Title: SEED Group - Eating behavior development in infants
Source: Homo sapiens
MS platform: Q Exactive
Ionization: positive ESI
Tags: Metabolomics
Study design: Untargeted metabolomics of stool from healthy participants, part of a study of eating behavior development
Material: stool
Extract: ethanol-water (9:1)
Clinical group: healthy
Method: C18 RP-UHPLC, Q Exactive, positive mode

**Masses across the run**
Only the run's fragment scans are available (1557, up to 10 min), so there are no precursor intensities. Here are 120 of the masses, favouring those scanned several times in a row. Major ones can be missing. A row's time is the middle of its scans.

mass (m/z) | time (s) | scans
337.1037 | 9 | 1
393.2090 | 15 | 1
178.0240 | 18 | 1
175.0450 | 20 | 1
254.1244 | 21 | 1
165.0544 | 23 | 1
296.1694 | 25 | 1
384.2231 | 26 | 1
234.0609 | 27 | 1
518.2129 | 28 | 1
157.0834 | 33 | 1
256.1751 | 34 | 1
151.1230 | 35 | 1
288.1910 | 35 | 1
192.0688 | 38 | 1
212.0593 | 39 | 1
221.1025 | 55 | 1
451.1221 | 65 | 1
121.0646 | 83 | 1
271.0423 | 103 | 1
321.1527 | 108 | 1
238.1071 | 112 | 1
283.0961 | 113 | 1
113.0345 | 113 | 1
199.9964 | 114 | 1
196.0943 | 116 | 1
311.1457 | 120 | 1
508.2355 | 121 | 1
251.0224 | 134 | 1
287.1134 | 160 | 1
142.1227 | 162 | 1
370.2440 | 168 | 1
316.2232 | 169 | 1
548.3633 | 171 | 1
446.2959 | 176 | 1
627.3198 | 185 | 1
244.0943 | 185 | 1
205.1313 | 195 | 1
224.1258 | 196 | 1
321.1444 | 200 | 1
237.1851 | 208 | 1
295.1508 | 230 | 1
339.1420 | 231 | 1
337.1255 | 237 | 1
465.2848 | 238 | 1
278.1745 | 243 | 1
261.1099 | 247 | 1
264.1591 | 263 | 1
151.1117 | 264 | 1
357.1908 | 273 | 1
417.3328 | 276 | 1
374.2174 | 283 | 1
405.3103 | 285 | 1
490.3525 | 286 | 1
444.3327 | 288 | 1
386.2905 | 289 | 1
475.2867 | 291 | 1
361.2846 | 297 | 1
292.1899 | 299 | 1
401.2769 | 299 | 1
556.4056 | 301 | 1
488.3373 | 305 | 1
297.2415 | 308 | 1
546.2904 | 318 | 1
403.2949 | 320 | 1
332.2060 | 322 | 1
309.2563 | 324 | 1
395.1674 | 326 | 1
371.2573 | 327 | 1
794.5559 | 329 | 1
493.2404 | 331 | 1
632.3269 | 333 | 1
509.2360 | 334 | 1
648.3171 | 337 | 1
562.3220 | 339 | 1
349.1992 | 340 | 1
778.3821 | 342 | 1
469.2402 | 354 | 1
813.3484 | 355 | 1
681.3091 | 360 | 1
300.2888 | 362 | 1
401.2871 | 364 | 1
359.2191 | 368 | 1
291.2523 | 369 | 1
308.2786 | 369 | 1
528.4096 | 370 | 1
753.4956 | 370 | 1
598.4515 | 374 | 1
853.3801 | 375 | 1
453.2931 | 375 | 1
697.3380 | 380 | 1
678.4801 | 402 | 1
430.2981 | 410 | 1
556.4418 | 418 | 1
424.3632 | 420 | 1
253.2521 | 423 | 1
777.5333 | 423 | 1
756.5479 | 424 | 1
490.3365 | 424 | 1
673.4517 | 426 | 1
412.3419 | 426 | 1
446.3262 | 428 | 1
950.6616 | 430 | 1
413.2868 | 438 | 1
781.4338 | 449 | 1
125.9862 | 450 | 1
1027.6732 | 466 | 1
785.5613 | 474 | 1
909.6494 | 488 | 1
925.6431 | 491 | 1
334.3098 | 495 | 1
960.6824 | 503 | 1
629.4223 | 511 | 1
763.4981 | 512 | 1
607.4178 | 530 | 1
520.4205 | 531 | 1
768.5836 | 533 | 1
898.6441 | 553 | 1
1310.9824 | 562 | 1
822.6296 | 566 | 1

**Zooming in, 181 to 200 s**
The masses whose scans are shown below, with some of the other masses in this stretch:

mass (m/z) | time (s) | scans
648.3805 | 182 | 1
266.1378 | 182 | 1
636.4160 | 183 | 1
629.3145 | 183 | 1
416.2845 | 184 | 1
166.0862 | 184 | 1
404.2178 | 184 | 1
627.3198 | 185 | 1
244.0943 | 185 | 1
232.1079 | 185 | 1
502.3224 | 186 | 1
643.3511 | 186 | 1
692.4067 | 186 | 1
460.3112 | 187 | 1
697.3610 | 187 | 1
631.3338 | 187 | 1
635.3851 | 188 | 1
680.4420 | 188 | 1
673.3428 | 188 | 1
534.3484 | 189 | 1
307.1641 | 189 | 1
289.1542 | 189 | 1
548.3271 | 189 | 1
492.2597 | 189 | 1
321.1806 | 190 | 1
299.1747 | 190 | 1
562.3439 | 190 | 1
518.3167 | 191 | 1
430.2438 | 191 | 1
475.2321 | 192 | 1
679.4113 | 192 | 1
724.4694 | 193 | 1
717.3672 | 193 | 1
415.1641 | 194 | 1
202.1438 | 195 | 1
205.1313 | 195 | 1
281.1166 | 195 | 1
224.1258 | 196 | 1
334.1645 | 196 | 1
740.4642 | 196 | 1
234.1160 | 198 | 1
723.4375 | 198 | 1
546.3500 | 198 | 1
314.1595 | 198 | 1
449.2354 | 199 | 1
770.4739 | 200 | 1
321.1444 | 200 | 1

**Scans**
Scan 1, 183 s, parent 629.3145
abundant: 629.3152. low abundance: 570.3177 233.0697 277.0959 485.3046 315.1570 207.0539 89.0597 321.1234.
Best ion formula, uncertain: C26H52NaO15+. The selected precursor is its M+2 isotope peak.

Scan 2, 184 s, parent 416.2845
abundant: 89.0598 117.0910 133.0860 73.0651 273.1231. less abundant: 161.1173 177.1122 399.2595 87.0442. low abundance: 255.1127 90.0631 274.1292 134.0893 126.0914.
[M+NH4]+ of C18H38O9, probably 3,6,9,12,15,18,21,24-octaoxahexacosan-1-ol, CCOCCOCCOCCOCCOCCOCCOCCOCCO. (p = 0.73).
Ranked candidates for C18H38O9 [M+NH4]+: 73% 3,6,9,12,15,18,21,24-octaoxahexacosan-1-ol, CCOCCOCCOCCOCCOCCOCCOCCOCCO; 27% something else
Peak formulas, by exact mass: 73.0651 C4H9O+ (*CCOCC); 87.0442 C4H7O2+; 89.0598 C4H9O2+; 117.0910 C6H13O2+ (*CCOCCOCC); 161.1173 C8H17O3+ (*CCOCCOCCOCC); 177.1122 C8H17O4+; 399.2595 C18H39O9+ loss of NH3

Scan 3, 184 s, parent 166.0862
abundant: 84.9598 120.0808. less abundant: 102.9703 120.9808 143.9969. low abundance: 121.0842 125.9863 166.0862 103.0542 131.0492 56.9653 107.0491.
Likely formula C9H11NO2 ([M+H]+, ion C9H12NO2+). Much of the strong signal is not assigned to this ion.

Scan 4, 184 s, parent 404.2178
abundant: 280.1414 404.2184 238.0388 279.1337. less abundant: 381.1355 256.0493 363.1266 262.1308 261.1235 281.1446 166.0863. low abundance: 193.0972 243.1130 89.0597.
Tentative formulas, best first: C21H30N3O5+ 0.35.

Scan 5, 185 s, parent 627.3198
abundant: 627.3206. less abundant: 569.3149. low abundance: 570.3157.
Best ion formula, uncertain: C26H52NaO15+. This scan alone may not settle the call. (p = 0.70)

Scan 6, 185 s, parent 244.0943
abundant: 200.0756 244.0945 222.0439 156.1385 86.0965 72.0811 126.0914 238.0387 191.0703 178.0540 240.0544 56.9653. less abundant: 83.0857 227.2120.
Ion formula C12H15NNaO3+; adduct and structure open. This ion alone may not settle the call. Much of the strong signal is not assigned to this ion.

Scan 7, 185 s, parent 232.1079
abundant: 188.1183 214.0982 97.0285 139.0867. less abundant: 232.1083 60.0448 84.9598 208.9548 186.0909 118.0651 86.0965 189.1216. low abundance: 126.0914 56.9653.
Ion formula C12H14N3O2+; adduct and structure open. This scan alone may not settle the call. (p = 0.94).
Peak formulas, by exact mass: 60.0448 C2H6NO+ loss of C10H8N2O; 97.0285 C5H5O2+ loss of C7H9N3; 118.0651 C8H8N+ loss of C4H6N2O2; 139.0867 C7H11N2O+ loss of C5H3NO; 188.1183 C11H14N3+ loss of CO2; 214.0982 C12H12N3O+ loss of H2O; 232.1083 C12H14N3O2+ (precursor)

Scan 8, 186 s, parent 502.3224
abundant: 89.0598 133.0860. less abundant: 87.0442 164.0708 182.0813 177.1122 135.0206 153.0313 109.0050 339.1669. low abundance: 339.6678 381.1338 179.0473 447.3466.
Ion formula C22H48NO11+; adduct and structure open. (p = 0.94).
Ranked candidates: 24% NCCOCCOCCOCCOCCOCCOCCOCCOCCOCCOCCO as [M+H]+; 16% C=COCCOCCOCCOCCOCCOCCOCCOCCOCCOCCO as [M+NH4]+; 4% CC(C)(C)OC(=O)COCCOCCOCCOCCOCCOCCOCCOCCO as [M+NH4]+; 4% CCOCCOCCOCCOCCOCCOCCOCCOCCOCCOC(C)=O as [M+NH4]+; 3% CCOCCOCCOCCOCCOCCOCCOCCOCCOCCC(=O)OC as [M+NH4]+; 49% something else
Peak formulas, by exact mass: 87.0442 C4H7O2+; 89.0598 C4H9O2+; 164.0708 C9H10NO2+; 177.1122 C8H17O4+; 182.0813 C9H12NO3+

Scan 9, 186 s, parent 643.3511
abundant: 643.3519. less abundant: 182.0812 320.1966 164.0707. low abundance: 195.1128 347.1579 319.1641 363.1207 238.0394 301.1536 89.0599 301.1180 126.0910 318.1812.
Best ion formula, uncertain: C27H56NaO15+. This ion alone may not settle the call.

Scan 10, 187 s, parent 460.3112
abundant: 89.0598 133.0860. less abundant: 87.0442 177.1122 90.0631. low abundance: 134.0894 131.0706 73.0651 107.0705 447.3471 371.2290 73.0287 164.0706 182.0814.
Likely formula C20H42O10 ([M+NH4]+, ion C20H46NO10+). (p = 0.87).
Ranked candidates for C20H42O10 [M+NH4]+: 49% PEG-10EO, CCOCCOCCOCCOCCOCCOCCOCCOCCOCCO; 51% something else
Peak formulas, by exact mass: 87.0442 C4H7O2+; 89.0598 C4H9O2+; 177.1122 C8H17O4+

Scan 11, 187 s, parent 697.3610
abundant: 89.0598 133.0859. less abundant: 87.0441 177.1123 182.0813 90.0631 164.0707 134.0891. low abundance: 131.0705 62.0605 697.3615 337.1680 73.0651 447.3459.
Best ion formula, uncertain: C32H57O16+. This scan alone may not settle the call. (p = 0.69).
Peak formulas, by exact mass: 87.0441 C4H7O2+; 89.0598 C4H9O2+; 131.0705 C6H11O3+; 177.1123 C8H17O4+; 697.3615 C32H57O16+ (precursor)

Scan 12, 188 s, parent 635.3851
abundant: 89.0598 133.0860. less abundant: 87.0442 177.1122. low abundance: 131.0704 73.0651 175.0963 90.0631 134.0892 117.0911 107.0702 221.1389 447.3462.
[M+H]+ of C28H58O15, probably HO-PEG14-OH, OCCOCCOCCOCCOCCOCCOCCOCCOCCOCCOCCOCCOCCOCCO. (p = 0.83).
Ranked candidates for C28H58O15 [M+H]+: 83% HO-PEG14-OH, OCCOCCOCCOCCOCCOCCOCCOCCOCCOCCOCCOCCOCCOCCO; 17% something else
Peak formulas, by exact mass: 87.0442 C4H7O2+; 89.0598 C4H9O2+ (*CCOCCO); 177.1122 C8H17O4+ (*CCOCCOCCOCCO)

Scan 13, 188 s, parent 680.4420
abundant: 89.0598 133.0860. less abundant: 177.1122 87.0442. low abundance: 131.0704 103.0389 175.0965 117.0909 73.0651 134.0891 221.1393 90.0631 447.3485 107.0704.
Likely formula C30H62O15 ([M+NH4]+, ion C30H66NO15+). (p = 0.87).
Ranked candidates for C30H62O15 [M+NH4]+: 43% CCOCCOCCOCCOCCOCCOCCOCCOCCOCCOCCOCCOCCOCCOCCO; 17% OCCOCCOCCOCCOCCOCCOCCCCOCCOCCOCCOCCOCCOCCOCCO; 40% something else
Peak formulas, by exact mass: 87.0442 C4H7O2+; 89.0598 C4H9O2+; 131.0704 C6H11O3+; 177.1122 C8H17O4+

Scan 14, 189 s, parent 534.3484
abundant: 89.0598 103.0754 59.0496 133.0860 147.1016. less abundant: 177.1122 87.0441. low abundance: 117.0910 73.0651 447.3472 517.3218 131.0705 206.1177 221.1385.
[M+NH4]+ of C23H48O12, probably COCCOCCOCCOCCOCCOCCOCCOCCOCCOCCOCCO. (p = 0.72).
Ranked candidates for C23H48O12 [M+NH4]+: 72% COCCOCCOCCOCCOCCOCCOCCOCCOCCOCCOCCO; 28% something else
Peak formulas, by exact mass: 59.0496 C3H7O+; 87.0441 C4H7O2+; 89.0598 C4H9O2+; 103.0754 C5H11O2+ (*CCOCCOC); 117.0910 C6H13O2+; 147.1016 C7H15O3+ (*CCOCCOCCOC); 177.1122 C8H17O4+

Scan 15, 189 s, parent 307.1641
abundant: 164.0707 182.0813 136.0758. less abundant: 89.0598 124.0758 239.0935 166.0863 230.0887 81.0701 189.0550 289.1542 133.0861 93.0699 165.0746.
Best ion formula, uncertain: C16H23N2O4+. This scan alone may not settle the call. (p = 0.81).
Peak formulas, by exact mass: 81.0701 C6H9+; 93.0699 C7H9+; 124.0758 C7H10NO+ loss of C9H13NO3; 136.0758 C8H10NO+ loss of C8H13NO3; 164.0707 C9H10NO2+ loss of C7H13NO2; 166.0863 C9H12NO2+ loss of C7H11NO2; 182.0813 C9H12NO3+ loss of C7H11NO; 189.0550 C11H9O3+ loss of C5H14N2O; 239.0935 C15H13NO2+•; 289.1542 C16H21N2O3+ loss of H2O

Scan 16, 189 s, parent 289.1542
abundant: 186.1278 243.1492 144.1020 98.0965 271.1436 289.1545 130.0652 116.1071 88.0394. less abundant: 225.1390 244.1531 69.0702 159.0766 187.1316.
Ion formula C16H21N2O3+; adduct and structure open. (p = 1.00).
Peak formulas, by exact mass: 69.0702 C5H9+; 88.0394 C3H6NO2+; 98.0965 C6H12N+ loss of C10H9NO3; 116.1071 C6H14NO+ loss of C10H7NO2; 130.0652 C9H8N+ loss of C7H13NO3; 144.1020 C7H14NO2+ loss of C9H7NO; 159.0766 C6H11N2O3+ loss of C10H10; 186.1278 C13H16N+ loss of C3H5NO3; 225.1390 C15H17N2+ loss of CH2O2 + H2O; 243.1492 C15H19N2O+ loss of CH2O2; 271.1436 C16H19N2O2+ loss of H2O; 289.1545 C16H21N2O3+ (precursor)

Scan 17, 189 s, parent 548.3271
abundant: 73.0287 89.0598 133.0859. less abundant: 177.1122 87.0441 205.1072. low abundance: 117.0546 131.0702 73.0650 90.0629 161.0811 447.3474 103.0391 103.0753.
Likely formula C23H46O13 ([M+NH4]+, ion C23H50NO13+). (p = 0.88).
Ranked candidates for C23H46O13 [M+NH4]+: 20% O=COCCOCCOCCOCCOCCOCCOCCOCCOCCOCCOCCO (in silico); 80% something else
Peak formulas, by exact mass: 73.0287 C3H5O2+; 87.0441 C4H7O2+; 89.0598 C4H9O2+; 177.1122 C8H17O4+; 205.1072 C9H17O5+

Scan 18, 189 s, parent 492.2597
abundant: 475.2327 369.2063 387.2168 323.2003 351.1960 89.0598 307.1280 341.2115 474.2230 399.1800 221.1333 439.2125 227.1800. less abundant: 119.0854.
Likely formula C26H34O8 ([M+NH4]+, ion C26H38NO8+). (p = 0.95).
Peak formulas, by exact mass: 89.0598 C4H9O2+; 119.0854 C9H11+; 221.1333 C17H17+; 227.1800 C17H23+; 323.2003 C22H27O2+ loss of C4H11NO6; 341.2115 C22H29O3+ loss of C4H9NO5; 351.1960 C23H27O3+; 369.2063 C23H29O4+ loss of C3H9NO4; 387.2168 C23H31O5+ loss of C3H7NO3; 399.1800 C23H27O6+; 439.2125 C26H31O6+ loss of 2 H2O + NH3; 474.2230 C26H34O8+•; 475.2327 C26H35O8+ loss of NH3

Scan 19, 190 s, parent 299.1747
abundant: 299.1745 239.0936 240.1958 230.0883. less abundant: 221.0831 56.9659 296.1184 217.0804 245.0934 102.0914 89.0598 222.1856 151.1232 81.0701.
Best ion formula, uncertain: C18H23N2O2+.

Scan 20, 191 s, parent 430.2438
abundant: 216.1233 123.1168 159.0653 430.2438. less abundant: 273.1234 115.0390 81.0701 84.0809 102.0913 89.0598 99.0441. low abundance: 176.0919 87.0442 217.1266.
[M+H]+ of C21H35NO8, probably COC(=O)CCC(=O)OCCN1C(C)(C)CC(OC(=O)CCC(=O)OC)CC1(C)C. (p = 0.76).
Ranked candidates for C21H35NO8 [M+H]+: 76% COC(=O)CCC(=O)OCCN1C(C)(C)CC(OC(=O)CCC(=O)OC)CC1(C)C; 24% something else
Peak formulas, by exact mass: 81.0701 C6H9+; 84.0809 C5H10N+ tetrahydropyridinium (piperidine type); 87.0442 C4H7O2+ (*CCC(=O)OC); 89.0598 C4H9O2+ (*CCC(=O)OC); 99.0441 C5H7O2+; 102.0913 C5H12NO+; 115.0390 C5H7O3+ (*C(=O)CCC(=O)OC); 123.1168 C9H15+; 159.0653 C7H11O4+ (*CCOC(=O)CCC(=O)OC); 176.0919 C7H14NO4+; 216.1233 C10H18NO4+; 430.2438 C21H36NO8+ (precursor)

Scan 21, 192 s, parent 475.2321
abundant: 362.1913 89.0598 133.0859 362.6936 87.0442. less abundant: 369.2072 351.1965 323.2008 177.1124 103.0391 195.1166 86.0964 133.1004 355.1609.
Elutes with scan 18, and the two masses fit one molecule, C26H34O8, as [M+NH4]+ there and [M+H]+ here. So this ion is probably C26H35O8+.
Peak formulas, by exact mass: 87.0442 C4H7O2+; 89.0598 C4H9O2+; 103.0391 C4H7O3+; 177.1124 C8H17O4+; 195.1166 C15H15+; 323.2008 C22H27O2+ loss of C4H8O6; 351.1965 C23H27O3+ loss of C3H8O5; 369.2072 C23H29O4+ loss of C3H6O4

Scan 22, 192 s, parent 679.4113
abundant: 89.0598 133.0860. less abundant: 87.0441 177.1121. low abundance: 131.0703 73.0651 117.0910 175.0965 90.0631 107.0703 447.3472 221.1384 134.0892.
[M+H]+ of C30H62O16, probably HO-PEG15-OH, OCCOCCOCCOCCOCCOCCOCCOCCOCCOCCOCCOCCOCCOCCOCCO. (p = 0.86).
Ranked candidates for C30H62O16 [M+H]+: 86% HO-PEG15-OH, OCCOCCOCCOCCOCCOCCOCCOCCOCCOCCOCCOCCOCCOCCOCCO; 14% something else
Peak formulas, by exact mass: 87.0441 C4H7O2+; 89.0598 C4H9O2+ (*CCOCCO); 131.0703 C6H11O3+; 177.1121 C8H17O4+ (*CCOCCOCCOCCO)

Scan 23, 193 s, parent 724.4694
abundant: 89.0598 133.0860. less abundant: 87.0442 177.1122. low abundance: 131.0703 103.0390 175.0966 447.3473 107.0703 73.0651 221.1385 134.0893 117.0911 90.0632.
Best ion formula, uncertain: C32H70NO16+. (p = 0.59).
Ranked candidates for C32H66O16 [M+NH4]+: 11% OCCOCCOCCOCCOCCOCCOCCOCCCCOCCOCCOCCOCCOCCOCCOCCO (in silico); 4% CCOCCOCCOCCOCCOCCOCCOCCOCCOCCOCCOCCOCCOCCOCCOCCO; 85% something else
Peak formulas, by exact mass: 87.0442 C4H7O2+; 89.0598 C4H9O2+; 131.0703 C6H11O3+; 177.1122 C8H17O4+

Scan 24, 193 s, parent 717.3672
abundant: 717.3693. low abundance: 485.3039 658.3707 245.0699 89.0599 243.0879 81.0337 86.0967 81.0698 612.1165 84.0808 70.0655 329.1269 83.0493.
Elutes with scan 22, and together they fit one molecule, C30H62O16, as [M+H]+ there and [M+K]+ here. Going by this scan only: Small ions: 89.0599 C4H9O2+, 86.0967 C5H12N+, 84.0808 C5H10N+, 83.0493 C5H7O+, 81.0698 C6H9+, 81.0337 C5H5O+, 70.0655 C4H8N+.

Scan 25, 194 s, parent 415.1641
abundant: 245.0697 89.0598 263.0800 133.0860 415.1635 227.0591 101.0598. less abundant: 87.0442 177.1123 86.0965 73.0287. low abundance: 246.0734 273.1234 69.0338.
Tentative formulas, best first: C17H27N4O6S+ 0.17. Small ions: 101.0598 C5H9O2+, 89.0598 C4H9O2+, 87.0442 C4H7O2+, 86.0965 C5H12N+, 73.0287 C3H5O2+.

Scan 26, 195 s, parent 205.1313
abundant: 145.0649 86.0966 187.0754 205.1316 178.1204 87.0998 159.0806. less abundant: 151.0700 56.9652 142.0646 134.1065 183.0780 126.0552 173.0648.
Best ion formula, uncertain: C10H18N2NaO+. This scan alone may not settle the call. Much of the strong signal is not assigned to this ion.

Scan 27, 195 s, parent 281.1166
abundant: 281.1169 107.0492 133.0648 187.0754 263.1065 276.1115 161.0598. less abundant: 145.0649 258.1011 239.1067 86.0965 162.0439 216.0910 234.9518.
Ion formula C18H17O3+; adduct and structure open. (p = 1.00).
Ranked candidates: 24% Enterolactone, O=C1OCC(Cc2cccc(O)c2)C1Cc1cccc(O)c1 as [M+H-H2O]+; 9% O=CC(=Cc1ccc(O)cc1)CC=Cc1ccc(O)cc1 as [M+H]+; 67% something else
Peak formulas, by exact mass: 107.0492 C7H7O+ loss of C11H10O2; 133.0648 C9H9O+ loss of C9H8O2; 145.0649 C10H9O+ loss of C8H8O2; 161.0598 C10H9O2+ loss of C8H8O; 187.0754 C12H11O2+ loss of C6H6O; 239.1067 C16H15O2+ loss of C2H2O; 263.1065 C18H15O2+ loss of H2O; 281.1169 C18H17O3+ (precursor)

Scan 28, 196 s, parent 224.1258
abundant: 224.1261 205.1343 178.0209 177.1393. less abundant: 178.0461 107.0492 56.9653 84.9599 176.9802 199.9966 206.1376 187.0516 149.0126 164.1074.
Ion formula C10H19NNaO3+; adduct and structure open. This ion alone may not settle the call. Much of the strong signal is not assigned to this ion.

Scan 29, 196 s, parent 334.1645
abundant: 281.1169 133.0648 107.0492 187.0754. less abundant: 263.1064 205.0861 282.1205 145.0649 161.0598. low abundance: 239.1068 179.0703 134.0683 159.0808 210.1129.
Likely formula C18H20O5 ([M+NH4]+, ion C18H24NO5+). (p = 0.99).
Peak formulas, by exact mass: 107.0492 C7H7O+; 133.0648 C9H9O+; 145.0649 C10H9O+ loss of C8H15NO4; 161.0598 C10H9O2+ loss of C8H15NO3; 187.0754 C12H11O2+ loss of C6H13NO3; 205.0861 C12H13O3+ loss of C6H11NO2; 239.1068 C16H15O2+; 263.1064 C18H15O2+; 281.1169 C18H17O3+ loss of 2 H2O + NH3

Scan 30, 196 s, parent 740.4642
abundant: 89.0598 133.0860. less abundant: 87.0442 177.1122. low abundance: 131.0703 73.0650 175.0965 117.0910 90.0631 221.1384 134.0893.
[M+NH4]+ of C32H66O17, probably HO-PEG16-OH, OCCOCCOCCOCCOCCOCCOCCOCCOCCOCCOCCOCCOCCOCCOCCOCCO. (p = 0.84).
Ranked candidates for C32H66O17 [M+NH4]+: 84% HO-PEG16-OH, OCCOCCOCCOCCOCCOCCOCCOCCOCCOCCOCCOCCOCCOCCOCCOCCO; 16% something else
Peak formulas, by exact mass: 87.0442 C4H7O2+; 89.0598 C4H9O2+ (*CCOCCO); 131.0703 C6H11O3+; 177.1122 C8H17O4+ (*CCOCCOCCOCCO)

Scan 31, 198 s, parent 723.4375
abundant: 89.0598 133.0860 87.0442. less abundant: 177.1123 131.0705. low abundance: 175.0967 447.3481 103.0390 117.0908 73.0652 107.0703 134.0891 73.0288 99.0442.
Elutes with scan 30, and together they fit one molecule, C32H66O17, as [M+NH4]+ there and [M+H]+ here. HO-PEG16-OH, OCCOCCOCCOCCOCCOCCOCCOCCOCCOCCOCCOCCOCCOCCOCCOCCO; C32H66O17, [M+H]+. No standard was run. (p = 0.95).
Ranked candidates for C32H66O17 [M+H]+: 95% HO-PEG16-OH, OCCOCCOCCOCCOCCOCCOCCOCCOCCOCCOCCOCCOCCOCCOCCOCCO; 5% something else
Peak formulas, by exact mass: 87.0442 C4H7O2+; 89.0598 C4H9O2+ (*CCOCCO); 131.0705 C6H11O3+; 177.1123 C8H17O4+ (*CCOCCOCCOCCO)

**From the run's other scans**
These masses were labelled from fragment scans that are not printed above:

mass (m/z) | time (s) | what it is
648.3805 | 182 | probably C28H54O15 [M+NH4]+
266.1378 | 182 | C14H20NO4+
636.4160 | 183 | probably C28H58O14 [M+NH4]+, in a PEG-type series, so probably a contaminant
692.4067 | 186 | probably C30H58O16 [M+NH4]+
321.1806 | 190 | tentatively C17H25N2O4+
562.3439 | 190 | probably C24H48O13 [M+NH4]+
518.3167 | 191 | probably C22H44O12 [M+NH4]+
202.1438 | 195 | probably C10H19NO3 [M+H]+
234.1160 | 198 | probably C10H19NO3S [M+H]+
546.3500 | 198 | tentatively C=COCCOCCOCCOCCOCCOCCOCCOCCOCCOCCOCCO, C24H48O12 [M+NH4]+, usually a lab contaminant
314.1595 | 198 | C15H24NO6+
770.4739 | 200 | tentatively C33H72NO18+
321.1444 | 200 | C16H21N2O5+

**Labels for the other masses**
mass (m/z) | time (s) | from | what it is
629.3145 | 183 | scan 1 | perhaps an isotope peak of C26H52NaO15+, in a PEG-type series, so probably a contaminant
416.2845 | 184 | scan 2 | likely 3,6,9,12,15,18,21,24-octaoxahexacosan-1-ol, C18H38O9 [M+NH4]+, usually a lab contaminant
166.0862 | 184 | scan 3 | probably C9H11NO2 [M+H]+ (the spectrum may be mixed)
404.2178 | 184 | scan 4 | no label
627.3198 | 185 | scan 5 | tentatively C26H52NaO15+
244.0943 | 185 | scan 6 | probably C12H15NNaO3+ (the spectrum may be mixed)
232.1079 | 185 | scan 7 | probably C12H14N3O2+
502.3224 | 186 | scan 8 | C22H48NO11+
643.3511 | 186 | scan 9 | tentatively C27H56NaO15+
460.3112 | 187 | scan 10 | probably C20H42O10 [M+NH4]+, in a PEG-type series, so probably a contaminant
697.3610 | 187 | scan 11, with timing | tentatively C32H57O16+, though it may just be [M+Na]+ of the molecule that gives 692.4067 (C30H58O16)
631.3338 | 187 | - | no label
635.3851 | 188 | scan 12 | likely HO-PEG14-OH, C28H58O15 [M+H]+, usually a lab contaminant
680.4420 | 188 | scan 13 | probably C30H62O15 [M+NH4]+, in a PEG-type series, so probably a contaminant
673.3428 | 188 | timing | probably [M+K]+ of the molecule that gives 635.3851 (likely HO-PEG14-OH), usually a lab contaminant
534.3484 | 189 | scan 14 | likely COCCOCCOCCOCCOCCOCCOCCOCCOCCOCCOCCO, C23H48O12 [M+NH4]+, usually a lab contaminant
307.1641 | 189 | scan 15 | tentatively C16H23N2O4+
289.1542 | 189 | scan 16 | C16H21N2O3+
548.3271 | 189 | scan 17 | probably C23H46O13 [M+NH4]+
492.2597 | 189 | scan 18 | probably C26H34O8 [M+NH4]+
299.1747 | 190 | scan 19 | tentatively C18H23N2O2+
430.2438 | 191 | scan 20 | likely COC(=O)CCC(=O)OCCN1C(C)(C)CC(OC(=O)CCC(=O)OC)CC1(C)C, C21H35NO8 [M+H]+, usually a lab contaminant
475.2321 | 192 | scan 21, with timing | probably [M+H]+ of the molecule that gives 492.2597 (C26H34O8)
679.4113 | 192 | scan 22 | likely HO-PEG15-OH, C30H62O16 [M+H]+, usually a lab contaminant
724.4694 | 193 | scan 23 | tentatively C32H70NO16+, in a PEG-type series, so probably a contaminant
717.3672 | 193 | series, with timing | probably [M+K]+ of the molecule that gives 679.4113 (likely HO-PEG15-OH), usually a lab contaminant
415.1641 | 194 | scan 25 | no label
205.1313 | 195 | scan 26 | tentatively C10H18N2NaO+ (the spectrum may be mixed)
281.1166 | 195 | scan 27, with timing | probably [M+H-2H2O]+ of the molecule that gives 334.1645 (C18H20O5)
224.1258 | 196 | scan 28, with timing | probably [M+Na]+ of the molecule that gives 202.1438 (C10H19NO3)
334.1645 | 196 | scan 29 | probably C18H20O5 [M+NH4]+
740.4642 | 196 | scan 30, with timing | probably [M+NH4]+ of the molecule that gives 723.4375 (HO-PEG16-OH), usually a lab contaminant
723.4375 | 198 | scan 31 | HO-PEG16-OH, C32H66O17 [M+H]+, usually a lab contaminant
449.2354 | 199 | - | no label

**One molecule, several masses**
- At 188 s, 2 masses probably come from one molecule, likely HO-PEG14-OH (C28H58O15), usually a lab contaminant: 635.3851 [M+H]+ and 673.3428 [M+K]+.
- At 189 s, 2 masses probably come from one molecule, C26H34O8: 492.2597 [M+NH4]+ and 475.2321 [M+H]+.
- At 192 s, 2 masses probably come from one molecule, likely HO-PEG15-OH (C30H62O16), usually a lab contaminant: 679.4113 [M+H]+ and 717.3672 [M+K]+.
- At 195 s, 2 masses probably come from one molecule, C10H19NO3: 202.1438 [M+H]+ and 224.1258 [M+Na]+.
- At 196 s, 2 masses probably come from one molecule, C18H20O5: 334.1645 [M+NH4]+ and 281.1166 [M+H-2H2O]+.
- At 198 s, 2 masses probably come from one molecule, HO-PEG16-OH (C32H66O17), usually a lab contaminant: 723.4375 [M+H]+ and 740.4642 [M+NH4]+.